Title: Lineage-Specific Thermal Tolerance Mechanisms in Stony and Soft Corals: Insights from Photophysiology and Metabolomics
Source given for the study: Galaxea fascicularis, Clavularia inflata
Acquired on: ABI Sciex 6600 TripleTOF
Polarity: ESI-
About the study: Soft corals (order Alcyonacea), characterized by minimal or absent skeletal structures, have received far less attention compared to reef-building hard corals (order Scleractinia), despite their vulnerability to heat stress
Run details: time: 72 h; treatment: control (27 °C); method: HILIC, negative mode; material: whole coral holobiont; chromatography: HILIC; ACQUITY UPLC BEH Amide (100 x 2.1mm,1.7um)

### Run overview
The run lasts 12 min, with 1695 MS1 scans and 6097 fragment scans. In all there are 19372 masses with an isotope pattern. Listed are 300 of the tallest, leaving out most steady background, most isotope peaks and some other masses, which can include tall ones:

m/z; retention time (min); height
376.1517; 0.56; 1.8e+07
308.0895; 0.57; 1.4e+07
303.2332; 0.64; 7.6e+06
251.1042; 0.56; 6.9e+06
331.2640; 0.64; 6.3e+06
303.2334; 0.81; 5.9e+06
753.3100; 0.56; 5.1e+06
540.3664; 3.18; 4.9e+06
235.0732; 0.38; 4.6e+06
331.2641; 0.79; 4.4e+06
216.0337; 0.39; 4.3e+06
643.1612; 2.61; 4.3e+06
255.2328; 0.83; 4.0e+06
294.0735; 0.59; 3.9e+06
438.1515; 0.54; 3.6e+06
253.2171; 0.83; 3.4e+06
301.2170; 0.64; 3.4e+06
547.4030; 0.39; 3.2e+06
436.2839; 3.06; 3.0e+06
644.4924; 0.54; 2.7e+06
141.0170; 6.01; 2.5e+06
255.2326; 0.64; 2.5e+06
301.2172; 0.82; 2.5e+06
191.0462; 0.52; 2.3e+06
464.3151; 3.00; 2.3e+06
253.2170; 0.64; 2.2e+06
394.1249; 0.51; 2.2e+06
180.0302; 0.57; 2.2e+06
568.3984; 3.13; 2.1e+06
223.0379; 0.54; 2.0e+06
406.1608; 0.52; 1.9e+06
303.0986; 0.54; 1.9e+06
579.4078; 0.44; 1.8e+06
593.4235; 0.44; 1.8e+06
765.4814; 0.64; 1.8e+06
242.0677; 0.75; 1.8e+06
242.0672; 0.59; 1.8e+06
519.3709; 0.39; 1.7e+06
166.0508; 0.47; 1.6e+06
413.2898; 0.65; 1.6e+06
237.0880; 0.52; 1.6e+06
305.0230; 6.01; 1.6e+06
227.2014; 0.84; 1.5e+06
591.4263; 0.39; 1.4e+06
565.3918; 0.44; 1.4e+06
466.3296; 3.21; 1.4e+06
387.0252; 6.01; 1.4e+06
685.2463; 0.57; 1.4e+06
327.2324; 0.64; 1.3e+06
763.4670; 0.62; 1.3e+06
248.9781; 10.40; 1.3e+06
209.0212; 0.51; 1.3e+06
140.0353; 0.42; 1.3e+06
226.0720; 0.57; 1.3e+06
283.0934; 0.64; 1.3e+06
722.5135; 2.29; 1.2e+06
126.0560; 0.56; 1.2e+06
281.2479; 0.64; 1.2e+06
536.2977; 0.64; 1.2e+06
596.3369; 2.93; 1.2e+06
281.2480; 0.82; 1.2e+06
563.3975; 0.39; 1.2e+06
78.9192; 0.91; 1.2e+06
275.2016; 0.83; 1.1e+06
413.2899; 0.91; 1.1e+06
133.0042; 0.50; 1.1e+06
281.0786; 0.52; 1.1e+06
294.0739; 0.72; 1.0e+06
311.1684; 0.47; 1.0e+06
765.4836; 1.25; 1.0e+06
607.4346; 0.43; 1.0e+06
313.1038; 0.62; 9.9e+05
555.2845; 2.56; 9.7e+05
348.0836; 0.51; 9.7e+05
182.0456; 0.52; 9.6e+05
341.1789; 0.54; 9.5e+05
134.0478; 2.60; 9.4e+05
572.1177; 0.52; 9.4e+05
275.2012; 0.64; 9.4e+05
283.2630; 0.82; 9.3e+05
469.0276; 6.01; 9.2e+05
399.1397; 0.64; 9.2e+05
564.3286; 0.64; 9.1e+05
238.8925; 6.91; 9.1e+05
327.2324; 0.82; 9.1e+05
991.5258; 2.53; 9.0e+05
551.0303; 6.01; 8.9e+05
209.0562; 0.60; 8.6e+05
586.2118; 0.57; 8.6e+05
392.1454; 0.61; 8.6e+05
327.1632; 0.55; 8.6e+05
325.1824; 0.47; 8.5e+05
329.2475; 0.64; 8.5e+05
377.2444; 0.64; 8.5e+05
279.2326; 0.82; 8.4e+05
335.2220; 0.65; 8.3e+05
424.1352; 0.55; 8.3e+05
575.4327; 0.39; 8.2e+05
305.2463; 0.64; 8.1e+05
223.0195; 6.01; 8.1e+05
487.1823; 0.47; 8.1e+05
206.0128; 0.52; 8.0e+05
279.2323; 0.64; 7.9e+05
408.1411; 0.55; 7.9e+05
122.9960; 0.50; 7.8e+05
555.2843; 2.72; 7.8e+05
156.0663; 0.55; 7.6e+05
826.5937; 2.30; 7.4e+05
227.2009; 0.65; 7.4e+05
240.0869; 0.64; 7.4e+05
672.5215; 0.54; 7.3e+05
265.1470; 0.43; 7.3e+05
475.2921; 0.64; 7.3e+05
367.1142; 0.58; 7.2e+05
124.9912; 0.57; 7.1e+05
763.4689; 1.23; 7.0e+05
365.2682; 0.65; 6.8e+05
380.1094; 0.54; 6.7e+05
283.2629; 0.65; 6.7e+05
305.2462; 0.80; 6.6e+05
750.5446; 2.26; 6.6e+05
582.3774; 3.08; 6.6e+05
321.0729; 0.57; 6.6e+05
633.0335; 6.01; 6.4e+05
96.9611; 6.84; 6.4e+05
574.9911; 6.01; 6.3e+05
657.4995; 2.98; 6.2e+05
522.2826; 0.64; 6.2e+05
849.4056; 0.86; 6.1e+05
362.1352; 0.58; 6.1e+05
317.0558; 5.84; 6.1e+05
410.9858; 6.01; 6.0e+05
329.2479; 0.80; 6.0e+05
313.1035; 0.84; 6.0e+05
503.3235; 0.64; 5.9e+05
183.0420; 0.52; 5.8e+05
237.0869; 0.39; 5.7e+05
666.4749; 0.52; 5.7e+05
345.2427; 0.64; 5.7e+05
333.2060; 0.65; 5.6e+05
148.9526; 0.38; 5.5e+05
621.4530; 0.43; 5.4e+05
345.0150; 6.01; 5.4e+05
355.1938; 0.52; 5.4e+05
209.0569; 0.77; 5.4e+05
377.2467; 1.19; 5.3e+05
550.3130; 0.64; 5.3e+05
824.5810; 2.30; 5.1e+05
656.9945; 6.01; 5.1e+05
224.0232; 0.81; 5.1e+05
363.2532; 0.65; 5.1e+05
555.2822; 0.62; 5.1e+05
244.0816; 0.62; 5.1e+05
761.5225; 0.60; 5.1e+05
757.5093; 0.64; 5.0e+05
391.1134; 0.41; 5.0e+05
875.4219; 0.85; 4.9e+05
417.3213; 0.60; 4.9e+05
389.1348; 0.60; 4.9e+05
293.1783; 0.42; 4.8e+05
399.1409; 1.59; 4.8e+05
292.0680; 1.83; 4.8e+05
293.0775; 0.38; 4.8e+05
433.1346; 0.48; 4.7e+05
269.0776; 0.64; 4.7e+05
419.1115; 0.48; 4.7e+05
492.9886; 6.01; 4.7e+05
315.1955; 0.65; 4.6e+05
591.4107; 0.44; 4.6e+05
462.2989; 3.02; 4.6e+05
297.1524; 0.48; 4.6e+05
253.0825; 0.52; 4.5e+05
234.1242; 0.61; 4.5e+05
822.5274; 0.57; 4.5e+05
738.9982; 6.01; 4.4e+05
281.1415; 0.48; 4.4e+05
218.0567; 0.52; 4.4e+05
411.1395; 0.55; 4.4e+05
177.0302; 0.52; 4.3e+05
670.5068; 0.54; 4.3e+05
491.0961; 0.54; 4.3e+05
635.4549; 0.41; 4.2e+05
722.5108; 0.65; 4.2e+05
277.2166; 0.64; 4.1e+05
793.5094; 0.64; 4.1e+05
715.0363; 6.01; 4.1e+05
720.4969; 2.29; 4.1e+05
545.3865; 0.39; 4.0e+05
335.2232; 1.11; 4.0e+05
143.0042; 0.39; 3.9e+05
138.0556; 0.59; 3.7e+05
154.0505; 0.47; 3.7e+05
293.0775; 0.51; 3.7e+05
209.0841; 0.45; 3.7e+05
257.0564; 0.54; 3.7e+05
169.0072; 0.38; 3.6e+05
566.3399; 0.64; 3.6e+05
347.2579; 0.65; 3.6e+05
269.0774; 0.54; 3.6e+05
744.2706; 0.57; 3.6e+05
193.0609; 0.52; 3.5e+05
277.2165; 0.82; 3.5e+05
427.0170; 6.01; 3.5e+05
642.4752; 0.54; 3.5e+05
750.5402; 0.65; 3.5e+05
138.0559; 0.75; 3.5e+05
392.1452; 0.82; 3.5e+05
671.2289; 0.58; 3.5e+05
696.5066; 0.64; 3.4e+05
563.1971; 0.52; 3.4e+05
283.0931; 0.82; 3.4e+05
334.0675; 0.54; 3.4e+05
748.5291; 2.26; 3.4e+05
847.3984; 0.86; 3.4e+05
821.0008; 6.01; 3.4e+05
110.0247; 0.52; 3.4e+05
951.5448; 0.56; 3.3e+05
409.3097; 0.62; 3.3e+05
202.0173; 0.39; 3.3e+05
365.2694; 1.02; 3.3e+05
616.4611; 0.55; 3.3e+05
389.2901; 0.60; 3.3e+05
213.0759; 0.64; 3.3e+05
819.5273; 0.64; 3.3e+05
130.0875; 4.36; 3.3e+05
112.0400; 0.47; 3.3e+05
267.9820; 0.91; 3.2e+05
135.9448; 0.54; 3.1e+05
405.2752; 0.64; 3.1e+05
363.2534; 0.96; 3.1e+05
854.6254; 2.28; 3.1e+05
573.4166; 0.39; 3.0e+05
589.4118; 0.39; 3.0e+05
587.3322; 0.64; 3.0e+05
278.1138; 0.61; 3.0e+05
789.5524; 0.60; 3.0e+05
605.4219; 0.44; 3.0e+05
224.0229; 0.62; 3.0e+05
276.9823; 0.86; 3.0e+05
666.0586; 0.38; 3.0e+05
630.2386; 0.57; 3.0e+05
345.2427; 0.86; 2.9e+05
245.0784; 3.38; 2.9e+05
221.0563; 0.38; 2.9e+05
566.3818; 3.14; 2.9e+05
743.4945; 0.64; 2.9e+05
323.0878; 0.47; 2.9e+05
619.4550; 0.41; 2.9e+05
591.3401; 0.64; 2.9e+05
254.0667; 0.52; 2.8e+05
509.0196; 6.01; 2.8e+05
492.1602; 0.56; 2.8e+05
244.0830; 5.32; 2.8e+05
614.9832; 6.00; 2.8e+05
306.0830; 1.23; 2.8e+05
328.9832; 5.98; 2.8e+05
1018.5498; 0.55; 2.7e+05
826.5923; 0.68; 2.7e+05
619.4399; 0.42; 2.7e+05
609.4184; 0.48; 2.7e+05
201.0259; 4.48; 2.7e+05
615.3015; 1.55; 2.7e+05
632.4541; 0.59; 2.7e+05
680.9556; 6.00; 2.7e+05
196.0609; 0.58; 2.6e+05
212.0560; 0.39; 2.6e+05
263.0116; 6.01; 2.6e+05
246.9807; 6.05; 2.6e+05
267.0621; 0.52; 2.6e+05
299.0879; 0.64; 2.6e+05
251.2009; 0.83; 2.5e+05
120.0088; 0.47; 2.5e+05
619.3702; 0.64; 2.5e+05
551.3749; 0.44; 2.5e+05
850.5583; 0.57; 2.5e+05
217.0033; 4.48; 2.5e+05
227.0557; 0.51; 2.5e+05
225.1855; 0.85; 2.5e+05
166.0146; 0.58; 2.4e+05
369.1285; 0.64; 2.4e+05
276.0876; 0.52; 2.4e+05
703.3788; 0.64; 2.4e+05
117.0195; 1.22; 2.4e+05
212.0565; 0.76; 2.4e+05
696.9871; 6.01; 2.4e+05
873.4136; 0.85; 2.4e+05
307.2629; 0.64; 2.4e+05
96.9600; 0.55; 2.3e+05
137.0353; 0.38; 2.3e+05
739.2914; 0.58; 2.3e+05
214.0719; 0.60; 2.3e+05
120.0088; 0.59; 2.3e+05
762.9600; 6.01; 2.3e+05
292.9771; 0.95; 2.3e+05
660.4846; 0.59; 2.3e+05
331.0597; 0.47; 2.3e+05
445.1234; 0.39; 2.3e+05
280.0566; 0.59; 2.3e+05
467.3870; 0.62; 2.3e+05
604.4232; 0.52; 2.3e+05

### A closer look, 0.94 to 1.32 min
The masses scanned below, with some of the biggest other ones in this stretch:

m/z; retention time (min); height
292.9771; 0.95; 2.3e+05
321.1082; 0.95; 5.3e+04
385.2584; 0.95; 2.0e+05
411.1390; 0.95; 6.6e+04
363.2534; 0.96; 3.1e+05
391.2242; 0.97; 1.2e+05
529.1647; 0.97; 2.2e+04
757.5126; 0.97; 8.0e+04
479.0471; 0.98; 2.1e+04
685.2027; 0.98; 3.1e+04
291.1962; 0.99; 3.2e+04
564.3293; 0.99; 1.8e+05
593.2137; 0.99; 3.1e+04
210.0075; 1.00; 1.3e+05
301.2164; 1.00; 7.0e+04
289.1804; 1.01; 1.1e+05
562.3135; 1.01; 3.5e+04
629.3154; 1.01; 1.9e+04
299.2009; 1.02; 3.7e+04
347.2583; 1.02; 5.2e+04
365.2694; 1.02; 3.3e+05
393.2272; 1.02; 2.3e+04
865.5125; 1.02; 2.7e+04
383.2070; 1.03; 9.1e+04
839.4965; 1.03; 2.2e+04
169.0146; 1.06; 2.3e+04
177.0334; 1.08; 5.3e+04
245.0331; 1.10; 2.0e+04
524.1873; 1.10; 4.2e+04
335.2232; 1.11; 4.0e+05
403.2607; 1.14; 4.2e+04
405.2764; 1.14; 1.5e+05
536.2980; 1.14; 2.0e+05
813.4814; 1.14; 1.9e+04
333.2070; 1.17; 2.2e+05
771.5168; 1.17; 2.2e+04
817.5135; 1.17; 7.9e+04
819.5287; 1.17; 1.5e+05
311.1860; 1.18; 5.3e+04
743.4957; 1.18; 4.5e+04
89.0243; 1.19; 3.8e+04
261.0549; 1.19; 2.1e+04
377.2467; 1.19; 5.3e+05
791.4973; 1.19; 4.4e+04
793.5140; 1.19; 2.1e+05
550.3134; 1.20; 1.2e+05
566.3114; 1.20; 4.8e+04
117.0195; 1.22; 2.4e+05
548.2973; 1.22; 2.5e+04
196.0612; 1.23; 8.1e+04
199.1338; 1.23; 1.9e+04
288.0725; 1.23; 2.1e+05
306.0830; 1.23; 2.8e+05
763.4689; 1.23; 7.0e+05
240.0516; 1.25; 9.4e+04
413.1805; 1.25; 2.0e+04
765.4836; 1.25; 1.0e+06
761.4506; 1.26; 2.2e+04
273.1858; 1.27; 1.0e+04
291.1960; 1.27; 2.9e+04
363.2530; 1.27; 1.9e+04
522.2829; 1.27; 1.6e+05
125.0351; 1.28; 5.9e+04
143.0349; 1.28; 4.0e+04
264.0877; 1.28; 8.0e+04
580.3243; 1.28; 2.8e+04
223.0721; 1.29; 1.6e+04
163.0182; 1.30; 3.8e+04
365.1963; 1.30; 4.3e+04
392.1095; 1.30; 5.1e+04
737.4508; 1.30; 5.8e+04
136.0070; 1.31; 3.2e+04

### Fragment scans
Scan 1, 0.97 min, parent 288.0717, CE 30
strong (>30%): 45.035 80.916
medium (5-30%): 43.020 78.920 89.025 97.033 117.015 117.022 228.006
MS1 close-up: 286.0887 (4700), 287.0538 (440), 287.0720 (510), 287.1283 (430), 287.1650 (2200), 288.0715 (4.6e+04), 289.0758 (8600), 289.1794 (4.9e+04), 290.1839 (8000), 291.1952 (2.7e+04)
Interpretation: Low-mass fragments fit 45.035 C2H5O-, 43.020 C2H3O-.

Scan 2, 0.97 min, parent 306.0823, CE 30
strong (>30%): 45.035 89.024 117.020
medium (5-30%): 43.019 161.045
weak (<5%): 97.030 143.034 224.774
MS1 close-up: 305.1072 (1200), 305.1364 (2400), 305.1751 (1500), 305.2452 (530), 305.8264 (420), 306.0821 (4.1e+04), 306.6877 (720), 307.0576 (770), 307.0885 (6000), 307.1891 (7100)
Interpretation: Ion formula probably C11H16NO9-.
Peaks: m/z 43.019 C2H3O-; m/z 45.035 C2H5O-; m/z 89.024 C3H5O3-; m/z 117.020 C4H5O4-; m/z 161.045 C6H9O5-

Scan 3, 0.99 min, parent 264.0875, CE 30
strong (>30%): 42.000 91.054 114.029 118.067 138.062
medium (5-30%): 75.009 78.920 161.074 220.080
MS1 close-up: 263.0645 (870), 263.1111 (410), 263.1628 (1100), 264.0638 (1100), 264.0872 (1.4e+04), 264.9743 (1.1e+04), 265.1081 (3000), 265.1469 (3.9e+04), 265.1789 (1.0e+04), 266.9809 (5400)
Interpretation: C13H14NO5-; most likely C13H15NO5 as [M-H]-. No structure assigned. Class: Carboxylic acids and derivatives.
Possible structures for C13H15NO5 [M-H]- (probability): 2-[(2-ethoxy-2-oxoacetyl)amino]-3-phenylpropanoic acid, CCOC(=O)C(=O)NC(Cc1ccccc1)C(=O)O (37%); other (63%)
Peaks: m/z 42.000 CNO-; m/z 75.009 C2H3O3-; m/z 91.054 C7H7-; m/z 118.067 C8H8N-

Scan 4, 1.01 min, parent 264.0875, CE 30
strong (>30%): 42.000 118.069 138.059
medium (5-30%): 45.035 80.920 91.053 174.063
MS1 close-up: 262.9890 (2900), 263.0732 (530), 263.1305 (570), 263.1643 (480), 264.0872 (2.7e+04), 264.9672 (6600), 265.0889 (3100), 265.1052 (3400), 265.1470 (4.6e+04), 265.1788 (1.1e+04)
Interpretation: Ion formula C13H14NO5-; adduct and structure open. This scan alone may not settle the call. Much of the strong signal is not assigned to this ion.

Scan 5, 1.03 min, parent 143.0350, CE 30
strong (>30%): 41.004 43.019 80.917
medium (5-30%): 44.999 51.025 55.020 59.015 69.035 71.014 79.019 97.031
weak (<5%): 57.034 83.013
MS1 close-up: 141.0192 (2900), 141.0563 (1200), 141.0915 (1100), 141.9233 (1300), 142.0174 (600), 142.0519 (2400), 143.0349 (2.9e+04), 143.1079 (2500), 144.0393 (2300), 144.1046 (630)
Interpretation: Ion formula C6H7O4-; adduct and structure open.
Peaks: m/z 41.004 C2HO-; m/z 43.019 C2H3O-; m/z 44.999 CHO2- loss of C5H6O2; m/z 51.025 C4H3- loss of C2H4O4; m/z 55.020 C3H3O- loss of C3H4O3; m/z 57.034 C3H5O- loss of C3H2O3; m/z 59.015 C2H3O2- loss of C4H4O2; m/z 69.035 C4H5O- loss of C2H2O3; m/z 71.014 C3H3O2- loss of C3H4O2; m/z 79.019 C5H3O- loss of CH2O2 + H2O; m/z 83.013 C4H3O2- loss of C2H4O2; m/z 97.031 C5H5O2- loss of CH2O2

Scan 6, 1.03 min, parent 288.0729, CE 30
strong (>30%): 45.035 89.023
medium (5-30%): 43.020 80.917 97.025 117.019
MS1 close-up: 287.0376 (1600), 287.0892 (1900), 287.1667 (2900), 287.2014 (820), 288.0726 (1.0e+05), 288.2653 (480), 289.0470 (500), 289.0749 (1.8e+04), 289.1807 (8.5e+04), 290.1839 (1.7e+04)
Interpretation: Ion formula probably C11H14NO8-.
Peaks: m/z 43.020 C2H3O-; m/z 45.035 C2H5O-; m/z 89.023 C3H5O3-; m/z 117.019 C4H5O4-

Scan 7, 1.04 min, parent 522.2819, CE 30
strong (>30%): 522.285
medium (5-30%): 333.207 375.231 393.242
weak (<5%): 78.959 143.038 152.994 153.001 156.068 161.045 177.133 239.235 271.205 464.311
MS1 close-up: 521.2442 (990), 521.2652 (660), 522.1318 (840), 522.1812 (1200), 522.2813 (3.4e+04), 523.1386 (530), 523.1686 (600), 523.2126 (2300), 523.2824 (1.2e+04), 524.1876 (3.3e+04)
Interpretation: Neutral losses: C5H7NO3 to 393.242. Formula candidates: C27H44N3O3S2-, score 0.09.

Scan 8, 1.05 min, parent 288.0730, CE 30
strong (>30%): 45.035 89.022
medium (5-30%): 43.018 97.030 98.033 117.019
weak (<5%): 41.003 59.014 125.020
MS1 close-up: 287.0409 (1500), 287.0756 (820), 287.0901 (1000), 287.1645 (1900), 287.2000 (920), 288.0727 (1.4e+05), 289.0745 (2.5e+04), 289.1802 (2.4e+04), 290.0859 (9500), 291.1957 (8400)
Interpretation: Ion formula probably C11H14NO8-.
Peaks: m/z 43.018 C2H3O-; m/z 45.035 C2H5O-; m/z 97.030 C5H5O2-; m/z 117.019 C4H5O4-

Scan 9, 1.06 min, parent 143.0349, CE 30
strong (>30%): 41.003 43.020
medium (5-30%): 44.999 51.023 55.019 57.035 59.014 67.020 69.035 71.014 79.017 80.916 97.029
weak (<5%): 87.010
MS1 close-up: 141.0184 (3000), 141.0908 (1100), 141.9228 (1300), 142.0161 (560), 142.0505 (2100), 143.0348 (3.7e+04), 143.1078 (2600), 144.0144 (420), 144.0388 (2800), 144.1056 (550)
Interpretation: Ion formula C6H7O4-; adduct and structure open.
Peaks: m/z 41.003 C2HO-; m/z 43.020 C2H3O-; m/z 44.999 CHO2- loss of C5H6O2; m/z 51.023 C4H3- loss of C2H4O4; m/z 55.019 C3H3O- loss of C3H4O3; m/z 57.035 C3H5O- loss of C3H2O3; m/z 59.014 C2H3O2- loss of C4H4O2; m/z 67.020 C4H3O- loss of C2H4O3; m/z 69.035 C4H5O- loss of C2H2O3; m/z 71.014 C3H3O2- loss of C3H4O2; m/z 87.010 C3H3O3- loss of C3H4O; m/z 97.029 C5H5O2- loss of CH2O2

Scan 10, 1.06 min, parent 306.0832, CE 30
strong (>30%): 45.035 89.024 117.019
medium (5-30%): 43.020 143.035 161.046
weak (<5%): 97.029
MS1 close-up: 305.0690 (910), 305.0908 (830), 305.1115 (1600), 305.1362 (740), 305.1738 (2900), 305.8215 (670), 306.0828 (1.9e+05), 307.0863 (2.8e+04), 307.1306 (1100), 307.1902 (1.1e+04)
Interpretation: Ion formula probably C11H16NO9-.
Peaks: m/z 43.020 C2H3O-; m/z 45.035 C2H5O-; m/z 89.024 C3H5O3-; m/z 117.019 C4H5O4-; m/z 143.035 C6H7O4-; m/z 161.046 C6H9O5-

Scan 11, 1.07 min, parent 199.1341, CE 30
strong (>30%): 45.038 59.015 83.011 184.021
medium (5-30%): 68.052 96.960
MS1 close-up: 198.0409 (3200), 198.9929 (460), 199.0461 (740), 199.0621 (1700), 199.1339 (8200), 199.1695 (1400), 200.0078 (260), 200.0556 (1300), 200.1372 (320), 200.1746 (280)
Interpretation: Ion formula probably C11H19O3-. Much of the strong signal is not assigned to this ion.

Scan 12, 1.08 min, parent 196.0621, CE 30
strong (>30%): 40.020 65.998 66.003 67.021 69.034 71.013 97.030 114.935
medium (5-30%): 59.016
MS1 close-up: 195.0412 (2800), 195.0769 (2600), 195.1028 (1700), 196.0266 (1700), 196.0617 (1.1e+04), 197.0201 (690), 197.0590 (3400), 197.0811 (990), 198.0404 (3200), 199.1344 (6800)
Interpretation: Ion formula C9H10NO4-; adduct and structure open. This scan alone may not settle the call.
Peaks: m/z 40.020 C2H2N-; m/z 65.998 C3NO-; m/z 69.034 C4H5O-; m/z 71.013 C3H3O2-; m/z 97.030 C5H5O2- loss of C4H5NO2

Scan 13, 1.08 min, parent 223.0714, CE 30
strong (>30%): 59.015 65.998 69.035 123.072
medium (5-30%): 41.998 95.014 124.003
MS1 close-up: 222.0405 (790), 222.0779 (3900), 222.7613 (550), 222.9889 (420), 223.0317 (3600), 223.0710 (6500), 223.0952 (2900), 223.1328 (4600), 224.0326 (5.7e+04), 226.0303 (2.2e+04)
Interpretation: Formula candidates: C10H11N2O4-, score 0.85. Under C10H11N2O4-: assigned ions: 95.014 C5H3O2-, 69.035 C4H5O-, 65.998 C3NO-, 59.015 C2H3O2-, 41.998 CNO-. The spectrum may be mixed.

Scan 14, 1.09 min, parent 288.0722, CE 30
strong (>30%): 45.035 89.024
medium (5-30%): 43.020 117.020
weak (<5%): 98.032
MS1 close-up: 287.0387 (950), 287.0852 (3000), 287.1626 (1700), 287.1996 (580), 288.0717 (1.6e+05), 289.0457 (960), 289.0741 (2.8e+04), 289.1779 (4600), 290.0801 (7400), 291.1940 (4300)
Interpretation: Ion formula probably C11H14NO8-.
Peaks: m/z 43.020 C2H3O-; m/z 45.035 C2H5O-; m/z 89.024 C3H5O3-; m/z 117.020 C4H5O4-

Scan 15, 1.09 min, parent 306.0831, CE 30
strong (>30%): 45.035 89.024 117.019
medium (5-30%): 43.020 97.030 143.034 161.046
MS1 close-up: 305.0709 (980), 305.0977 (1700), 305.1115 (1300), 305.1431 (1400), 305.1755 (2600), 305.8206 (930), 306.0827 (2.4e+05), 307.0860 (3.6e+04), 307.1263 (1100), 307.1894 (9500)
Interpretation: Ion formula probably C11H16NO9-.
Peaks: m/z 43.020 C2H3O-; m/z 45.035 C2H5O-; m/z 89.024 C3H5O3-; m/z 97.030 C5H5O2-; m/z 117.019 C4H5O4-; m/z 143.034 C6H7O4-; m/z 161.046 C6H9O5-

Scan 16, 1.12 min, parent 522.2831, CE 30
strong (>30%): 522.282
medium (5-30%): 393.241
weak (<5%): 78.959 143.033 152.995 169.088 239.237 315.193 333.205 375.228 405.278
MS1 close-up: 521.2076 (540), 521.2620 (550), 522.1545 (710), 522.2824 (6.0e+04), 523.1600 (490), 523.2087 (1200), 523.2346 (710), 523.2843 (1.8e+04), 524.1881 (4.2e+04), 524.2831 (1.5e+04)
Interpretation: Neutral losses: C5H7NO3 to 393.241. Formula candidates: C24H45NO9P-, score 0.66. Under C24H45NO9P-: assigned product ions: 405.278 C21H42O5P-, 393.241 C19H38O6P-, 375.228 C19H36O5P-, 315.193 C13H32O6P-, 152.995 C3H6O5P-, 143.033 C6H7O4-, 78.959 O3P-.

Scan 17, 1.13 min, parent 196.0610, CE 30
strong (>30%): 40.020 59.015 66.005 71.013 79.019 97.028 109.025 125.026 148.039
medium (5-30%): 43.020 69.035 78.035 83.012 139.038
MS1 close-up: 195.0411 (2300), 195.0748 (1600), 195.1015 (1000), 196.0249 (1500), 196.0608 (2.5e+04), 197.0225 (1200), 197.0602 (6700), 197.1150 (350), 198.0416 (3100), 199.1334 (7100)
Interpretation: Ion formula probably C9H10NO4-.
Peaks: m/z 40.020 C2H2N-; m/z 43.020 C2H3O-; m/z 59.015 C2H3O2-; m/z 69.035 C4H5O-; m/z 71.013 C3H3O2-; m/z 78.035 C5H4N-; m/z 79.019 C5H3O-; m/z 97.028 C5H5O2- loss of C4H5NO2; m/z 125.026 C6H5O3- loss of C3H5NO; m/z 139.038 C7H7O3- loss of C2H3NO; m/z 148.039 C8H6NO2- loss of CH4O2

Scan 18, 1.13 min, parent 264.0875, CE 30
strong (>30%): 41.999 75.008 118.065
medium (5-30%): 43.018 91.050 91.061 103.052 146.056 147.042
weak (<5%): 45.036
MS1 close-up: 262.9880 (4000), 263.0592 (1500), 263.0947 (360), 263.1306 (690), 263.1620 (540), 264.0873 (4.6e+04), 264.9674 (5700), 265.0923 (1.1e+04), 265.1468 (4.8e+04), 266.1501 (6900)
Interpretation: [M-H]- of C13H15NO5; best candidate, uncertain: 2-[(2-ethoxy-2-oxoacetyl)amino]-3-phenylpropanoic acid, CCOC(=O)C(=O)NC(Cc1ccccc1)C(=O)O. Class: Carboxylic acids and derivatives.
Possible structures for C13H15NO5 [M-H]- (probability): 2-[(2-ethoxy-2-oxoacetyl)amino]-3-phenylpropanoic acid, CCOC(=O)C(=O)NC(Cc1ccccc1)C(=O)O (60%); CCOC(=O)C(Cc1ccccc1)NC(=O)C(=O)O (in silico) (3%); other (37%)
Peaks: m/z 41.999 CNO-; m/z 43.018 C2H3O-; m/z 45.036 C2H5O-; m/z 75.008 C2H3O3-; m/z 118.065 C8H8N-

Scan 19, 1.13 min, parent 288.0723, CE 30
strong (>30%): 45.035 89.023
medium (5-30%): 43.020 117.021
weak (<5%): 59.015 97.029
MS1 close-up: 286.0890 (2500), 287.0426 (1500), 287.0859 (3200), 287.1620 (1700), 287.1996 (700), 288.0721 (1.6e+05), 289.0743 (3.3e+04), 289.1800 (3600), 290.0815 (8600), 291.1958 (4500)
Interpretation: Ion formula probably C11H14NO8-.
Peaks: m/z 43.020 C2H3O-; m/z 45.035 C2H5O-; m/z 89.023 C3H5O3-

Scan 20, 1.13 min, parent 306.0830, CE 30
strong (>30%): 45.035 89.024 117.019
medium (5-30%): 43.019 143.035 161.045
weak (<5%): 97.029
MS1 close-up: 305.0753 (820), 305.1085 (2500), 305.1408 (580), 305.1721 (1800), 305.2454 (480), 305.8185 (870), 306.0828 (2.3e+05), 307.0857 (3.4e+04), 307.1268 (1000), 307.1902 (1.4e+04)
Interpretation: Ion formula probably C11H16NO9-.
Peaks: m/z 43.019 C2H3O-; m/z 45.035 C2H5O-; m/z 89.024 C3H5O3-; m/z 97.029 C5H5O2-; m/z 117.019 C4H5O4-; m/z 143.035 C6H7O4-; m/z 161.045 C6H9O5-

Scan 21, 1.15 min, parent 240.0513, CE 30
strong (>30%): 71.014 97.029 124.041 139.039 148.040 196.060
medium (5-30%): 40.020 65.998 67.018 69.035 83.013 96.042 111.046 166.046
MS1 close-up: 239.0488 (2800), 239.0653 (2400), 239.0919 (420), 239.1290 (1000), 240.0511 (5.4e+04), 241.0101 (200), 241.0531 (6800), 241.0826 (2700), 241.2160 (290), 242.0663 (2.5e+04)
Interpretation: Ion formula C10H10NO6-; adduct and structure open.
Peaks: m/z 40.020 C2H2N-; m/z 65.998 C3NO-; m/z 67.018 C4H3O-; m/z 69.035 C4H5O-; m/z 71.014 C3H3O2-; m/z 83.013 C4H3O2-; m/z 97.029 C5H5O2-; m/z 111.046 C6H7O2-; m/z 124.041 C6H6NO2-; m/z 139.039 C7H7O3-; m/z 148.040 C8H6NO2- loss of C2H4O4; m/z 196.060 C9H10NO4- loss of CO2

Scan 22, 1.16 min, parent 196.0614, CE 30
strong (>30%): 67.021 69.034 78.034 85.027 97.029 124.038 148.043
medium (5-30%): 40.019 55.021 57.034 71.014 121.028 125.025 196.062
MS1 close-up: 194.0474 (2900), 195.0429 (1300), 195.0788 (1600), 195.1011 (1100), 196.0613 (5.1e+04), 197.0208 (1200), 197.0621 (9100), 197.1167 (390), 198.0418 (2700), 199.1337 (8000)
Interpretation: Comes out with scan 21, whose fragments include this mass, so it may be a piece formed before the scan. Without that clue: Ion formula C9H10NO4-; adduct and structure open.
Peaks: m/z 40.019 C2H2N-; m/z 55.021 C3H3O-; m/z 57.034 C3H5O-; m/z 69.034 C4H5O-; m/z 71.014 C3H3O2-; m/z 78.034 C5H4N-; m/z 97.029 C5H5O2- loss of C4H5NO2; m/z 121.028 C7H5O2- loss of C2H5NO2; m/z 124.038 C6H6NO2- loss of C3H4O2; m/z 125.025 C6H5O3- loss of C3H5NO; m/z 196.062 C9H10NO4- precursor

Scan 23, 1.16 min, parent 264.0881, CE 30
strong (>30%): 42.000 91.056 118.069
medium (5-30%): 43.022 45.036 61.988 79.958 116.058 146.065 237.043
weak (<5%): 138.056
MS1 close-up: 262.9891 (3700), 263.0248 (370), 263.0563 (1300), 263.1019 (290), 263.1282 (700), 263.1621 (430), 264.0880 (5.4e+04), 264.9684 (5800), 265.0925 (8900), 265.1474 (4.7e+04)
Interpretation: C13H14NO5-; most likely C13H15NO5 as [M-H]-. No structure assigned. Class: Carboxylic acids and derivatives. This scan alone may not settle the call.
Possible structures for C13H15NO5 [M-H]- (probability): 2-[(2-ethoxy-2-oxoacetyl)amino]-3-phenylpropanoic acid, CCOC(=O)C(=O)NC(Cc1ccccc1)C(=O)O (26%); other (74%)
Peaks: m/z 42.000 CNO-; m/z 45.036 C2H5O-; m/z 91.056 C7H7-

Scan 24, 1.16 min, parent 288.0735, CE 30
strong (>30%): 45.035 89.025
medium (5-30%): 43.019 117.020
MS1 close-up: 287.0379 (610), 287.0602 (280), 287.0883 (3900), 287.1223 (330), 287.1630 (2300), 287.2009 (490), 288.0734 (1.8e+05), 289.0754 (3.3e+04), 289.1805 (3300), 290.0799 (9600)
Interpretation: Ion formula probably C11H14NO8-.
Peaks: m/z 43.019 C2H3O-; m/z 45.035 C2H5O-; m/z 89.025 C3H5O3-; m/z 117.020 C4H5O4-

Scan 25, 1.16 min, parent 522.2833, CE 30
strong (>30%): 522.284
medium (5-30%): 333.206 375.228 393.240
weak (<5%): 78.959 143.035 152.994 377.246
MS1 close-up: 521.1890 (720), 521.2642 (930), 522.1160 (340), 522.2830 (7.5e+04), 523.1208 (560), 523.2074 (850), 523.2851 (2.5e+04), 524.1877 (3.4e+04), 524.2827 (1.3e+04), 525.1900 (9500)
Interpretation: Neutral losses: C5H7NO3 to 393.240. Formula candidates: C24H45NO9P-, score 0.53. Under C24H45NO9P-: assigned product ions: 393.240 C19H38O6P-, 377.246 C19H38O5P-, 375.228 C19H36O5P-, 152.994 C3H6O5P-, 143.035 C6H7O4-, 78.959 O3P-.

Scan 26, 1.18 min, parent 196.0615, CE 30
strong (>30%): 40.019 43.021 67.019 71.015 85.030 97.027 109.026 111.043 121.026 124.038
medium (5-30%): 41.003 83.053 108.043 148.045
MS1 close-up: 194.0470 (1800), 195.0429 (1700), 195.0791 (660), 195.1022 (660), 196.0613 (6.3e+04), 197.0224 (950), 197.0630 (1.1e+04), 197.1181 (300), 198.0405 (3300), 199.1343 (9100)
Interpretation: Appears at about the same time as scan 21, which has this ion among its fragments, so it may be a piece broken off in the ion source. Going by this scan only: C9H10NO4-; most likely C9H11NO4 as [M-H]-. No structure assigned. Much of the strong signal is not assigned to this ion.

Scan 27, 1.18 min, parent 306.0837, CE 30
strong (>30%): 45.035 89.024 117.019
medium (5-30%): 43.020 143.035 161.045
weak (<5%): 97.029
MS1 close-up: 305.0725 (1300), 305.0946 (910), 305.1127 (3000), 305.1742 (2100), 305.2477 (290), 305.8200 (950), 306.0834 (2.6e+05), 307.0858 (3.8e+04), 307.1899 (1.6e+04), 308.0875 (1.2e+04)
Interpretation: Ion formula probably C11H16NO9-.
Peaks: m/z 43.020 C2H3O-; m/z 45.035 C2H5O-; m/z 89.024 C3H5O3-; m/z 97.029 C5H5O2-; m/z 117.019 C4H5O4-; m/z 143.035 C6H7O4-; m/z 161.045 C6H9O5-

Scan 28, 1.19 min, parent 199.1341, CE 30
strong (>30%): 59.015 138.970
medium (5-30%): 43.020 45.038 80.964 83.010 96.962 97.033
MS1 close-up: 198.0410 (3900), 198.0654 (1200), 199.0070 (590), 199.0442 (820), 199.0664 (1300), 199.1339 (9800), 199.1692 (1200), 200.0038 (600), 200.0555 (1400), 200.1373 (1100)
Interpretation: C11H19O3-; most likely C11H20O3 as [M-H]-. No structure assigned.
Peaks: m/z 43.020 C2H3O-; m/z 59.015 C2H3O2-

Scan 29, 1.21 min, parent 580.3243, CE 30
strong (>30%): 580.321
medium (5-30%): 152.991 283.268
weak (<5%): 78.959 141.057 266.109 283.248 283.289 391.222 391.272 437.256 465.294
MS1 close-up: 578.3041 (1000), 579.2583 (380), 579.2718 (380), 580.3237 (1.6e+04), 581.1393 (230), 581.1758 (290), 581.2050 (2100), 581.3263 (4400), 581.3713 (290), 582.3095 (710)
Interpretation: Ion formula probably C27H51NO10P-.
Possible structures for C27H52NO10P [M-H]- (probability): CCCCCCCCCCCCCCCCCC(=O)OCC(O)COP(=O)(O)OCC(NC(=O)CC)C(=O)O (7%); CCCCCCCCCCCCCCCCCC(=O)OCC(O)COP(=O)(O)OCCNC(=O)CCC(=O)O (in silico) (3%); other (90%)
Peaks: m/z 141.057 C7H9O3-; m/z 391.222 C19H36O6P-; m/z 391.272 C20H39O7-; m/z 437.256 C24H37O7-; m/z 580.321 C27H51NO10P- precursor

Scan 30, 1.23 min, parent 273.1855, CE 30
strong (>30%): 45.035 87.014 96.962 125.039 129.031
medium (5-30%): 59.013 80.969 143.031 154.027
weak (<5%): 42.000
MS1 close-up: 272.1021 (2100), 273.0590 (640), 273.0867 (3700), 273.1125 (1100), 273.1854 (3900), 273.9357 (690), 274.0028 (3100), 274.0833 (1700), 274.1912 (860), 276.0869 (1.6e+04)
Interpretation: Ion formula probably C18H25O2-. This ion alone may not settle the call. Much of the strong signal is not assigned to this ion. The spectrum may be mixed.

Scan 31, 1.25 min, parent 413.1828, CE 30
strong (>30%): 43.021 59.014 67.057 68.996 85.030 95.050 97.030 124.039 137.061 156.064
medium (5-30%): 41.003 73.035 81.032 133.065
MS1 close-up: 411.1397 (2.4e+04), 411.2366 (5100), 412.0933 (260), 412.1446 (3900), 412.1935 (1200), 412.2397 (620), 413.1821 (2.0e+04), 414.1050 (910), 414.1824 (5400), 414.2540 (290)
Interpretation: Low-mass fragments fit 67.057 C5H7-, 59.014 C2H3O2-, 43.021 C2H3O-, 41.003 C2HO-.

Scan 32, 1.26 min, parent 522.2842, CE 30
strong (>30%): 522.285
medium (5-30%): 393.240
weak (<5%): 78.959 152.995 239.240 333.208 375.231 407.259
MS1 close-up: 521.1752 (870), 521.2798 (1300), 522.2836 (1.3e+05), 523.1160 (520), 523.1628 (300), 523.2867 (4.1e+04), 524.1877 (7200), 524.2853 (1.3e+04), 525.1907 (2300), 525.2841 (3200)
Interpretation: Neutral losses: C5H7NO3 to 393.240. Formula candidates: C24H45NO9P-, score 0.63. The first would be C24H46NO9P as [M-H]-. Under C24H45NO9P-: peaks explained: 393.240 C19H38O6P-, 375.231 C19H36O5P-, 152.995 C3H6O5P-, 78.959 O3P-.

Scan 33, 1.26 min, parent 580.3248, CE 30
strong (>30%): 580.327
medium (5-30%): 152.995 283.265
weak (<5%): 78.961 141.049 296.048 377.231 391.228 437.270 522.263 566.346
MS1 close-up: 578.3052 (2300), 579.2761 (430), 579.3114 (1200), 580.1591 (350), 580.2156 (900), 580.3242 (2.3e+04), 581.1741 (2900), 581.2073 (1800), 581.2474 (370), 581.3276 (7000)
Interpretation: Ion formula probably C27H51NO10P-.
Possible structures for C27H52NO10P [M-H]- (probability): CCCCCCCCCCCCCCCCCC(=O)OCC(O)COP(=O)(O)OCC(NC(=O)CC)C(=O)O (7%); CCCCCCCCCCCCCCCCCC(=O)OCC(O)COP(=O)(O)OCCNC(=O)CCC(=O)O (in silico) (3%); other (90%)
Peaks: m/z 152.995 C3H6O5P-; m/z 283.265 C18H35O2-; m/z 391.228 C19H36O6P-; m/z 580.327 C27H51NO10P- precursor

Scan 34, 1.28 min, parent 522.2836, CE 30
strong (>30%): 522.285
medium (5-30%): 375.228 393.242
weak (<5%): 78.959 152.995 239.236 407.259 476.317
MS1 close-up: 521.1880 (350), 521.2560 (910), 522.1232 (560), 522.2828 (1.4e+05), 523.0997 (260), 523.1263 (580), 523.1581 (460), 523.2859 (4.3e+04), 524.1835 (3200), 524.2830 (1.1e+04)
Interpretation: Neutral losses: C5H7NO3 to 393.242. Formula candidates: C24H45NO9P-, score 0.76. The first would be C24H46NO9P as [M-H]-. Under C24H45NO9P-: assigned ions: 393.242 C19H38O6P-, 375.228 C19H36O5P-, 152.995 C3H6O5P-, 78.959 O3P-.

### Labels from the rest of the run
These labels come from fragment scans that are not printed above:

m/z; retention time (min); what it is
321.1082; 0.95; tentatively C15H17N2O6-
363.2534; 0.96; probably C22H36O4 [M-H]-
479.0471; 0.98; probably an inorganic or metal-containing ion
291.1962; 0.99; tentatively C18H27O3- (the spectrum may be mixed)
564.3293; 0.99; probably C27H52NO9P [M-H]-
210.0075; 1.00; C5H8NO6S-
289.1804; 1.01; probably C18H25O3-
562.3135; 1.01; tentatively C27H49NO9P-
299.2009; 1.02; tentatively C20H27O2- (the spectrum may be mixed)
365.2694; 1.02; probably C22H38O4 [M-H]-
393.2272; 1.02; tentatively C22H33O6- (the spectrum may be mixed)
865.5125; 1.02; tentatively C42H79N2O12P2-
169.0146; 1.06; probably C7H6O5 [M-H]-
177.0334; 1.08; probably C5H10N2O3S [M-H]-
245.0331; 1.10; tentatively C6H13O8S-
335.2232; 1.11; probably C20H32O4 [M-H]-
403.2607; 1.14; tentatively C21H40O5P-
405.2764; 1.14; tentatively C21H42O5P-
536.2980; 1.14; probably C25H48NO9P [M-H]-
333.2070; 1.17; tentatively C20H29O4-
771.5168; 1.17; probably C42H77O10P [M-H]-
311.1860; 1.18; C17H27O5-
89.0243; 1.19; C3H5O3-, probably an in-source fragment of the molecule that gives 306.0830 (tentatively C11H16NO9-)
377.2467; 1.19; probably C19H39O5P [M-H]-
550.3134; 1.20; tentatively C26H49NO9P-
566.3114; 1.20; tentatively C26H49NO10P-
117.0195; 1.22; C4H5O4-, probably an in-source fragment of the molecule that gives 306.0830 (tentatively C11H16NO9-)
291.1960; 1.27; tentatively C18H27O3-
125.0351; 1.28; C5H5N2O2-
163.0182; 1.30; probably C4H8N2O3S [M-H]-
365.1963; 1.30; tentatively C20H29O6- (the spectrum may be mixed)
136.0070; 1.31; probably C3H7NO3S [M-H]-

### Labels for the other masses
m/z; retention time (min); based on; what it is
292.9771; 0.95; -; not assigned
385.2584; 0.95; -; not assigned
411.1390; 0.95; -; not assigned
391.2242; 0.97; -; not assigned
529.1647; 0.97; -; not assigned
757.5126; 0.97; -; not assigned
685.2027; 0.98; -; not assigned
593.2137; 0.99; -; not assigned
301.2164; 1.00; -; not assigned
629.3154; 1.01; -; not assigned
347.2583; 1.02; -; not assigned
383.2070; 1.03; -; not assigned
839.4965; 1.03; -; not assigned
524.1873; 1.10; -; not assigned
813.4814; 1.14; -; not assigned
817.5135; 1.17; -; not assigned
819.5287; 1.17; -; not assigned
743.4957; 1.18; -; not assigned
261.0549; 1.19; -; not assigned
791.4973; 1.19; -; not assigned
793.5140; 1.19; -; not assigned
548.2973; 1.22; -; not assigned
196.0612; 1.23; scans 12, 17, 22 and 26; probably C9H11NO4 [M-H]- (the spectrum may be mixed)
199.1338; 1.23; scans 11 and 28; probably C11H20O3 [M-H]-
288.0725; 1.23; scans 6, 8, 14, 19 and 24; tentatively C11H14NO8-
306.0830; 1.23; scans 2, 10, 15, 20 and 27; tentatively C11H16NO9-
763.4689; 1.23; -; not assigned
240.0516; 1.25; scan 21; C10H10NO6-
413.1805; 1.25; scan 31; not assigned
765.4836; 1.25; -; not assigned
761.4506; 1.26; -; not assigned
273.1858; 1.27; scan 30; tentatively C18H25O2- (the spectrum may be mixed)
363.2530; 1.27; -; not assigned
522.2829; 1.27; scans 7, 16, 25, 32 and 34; not assigned
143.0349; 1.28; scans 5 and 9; C6H7O4-
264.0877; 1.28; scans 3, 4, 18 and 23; tentatively 2-[(2-ethoxy-2-oxoacetyl)amino]-3-phenylpropanoic acid, C13H15NO5 [M-H]-
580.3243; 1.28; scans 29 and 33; tentatively C27H51NO10P-
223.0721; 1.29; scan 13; not assigned
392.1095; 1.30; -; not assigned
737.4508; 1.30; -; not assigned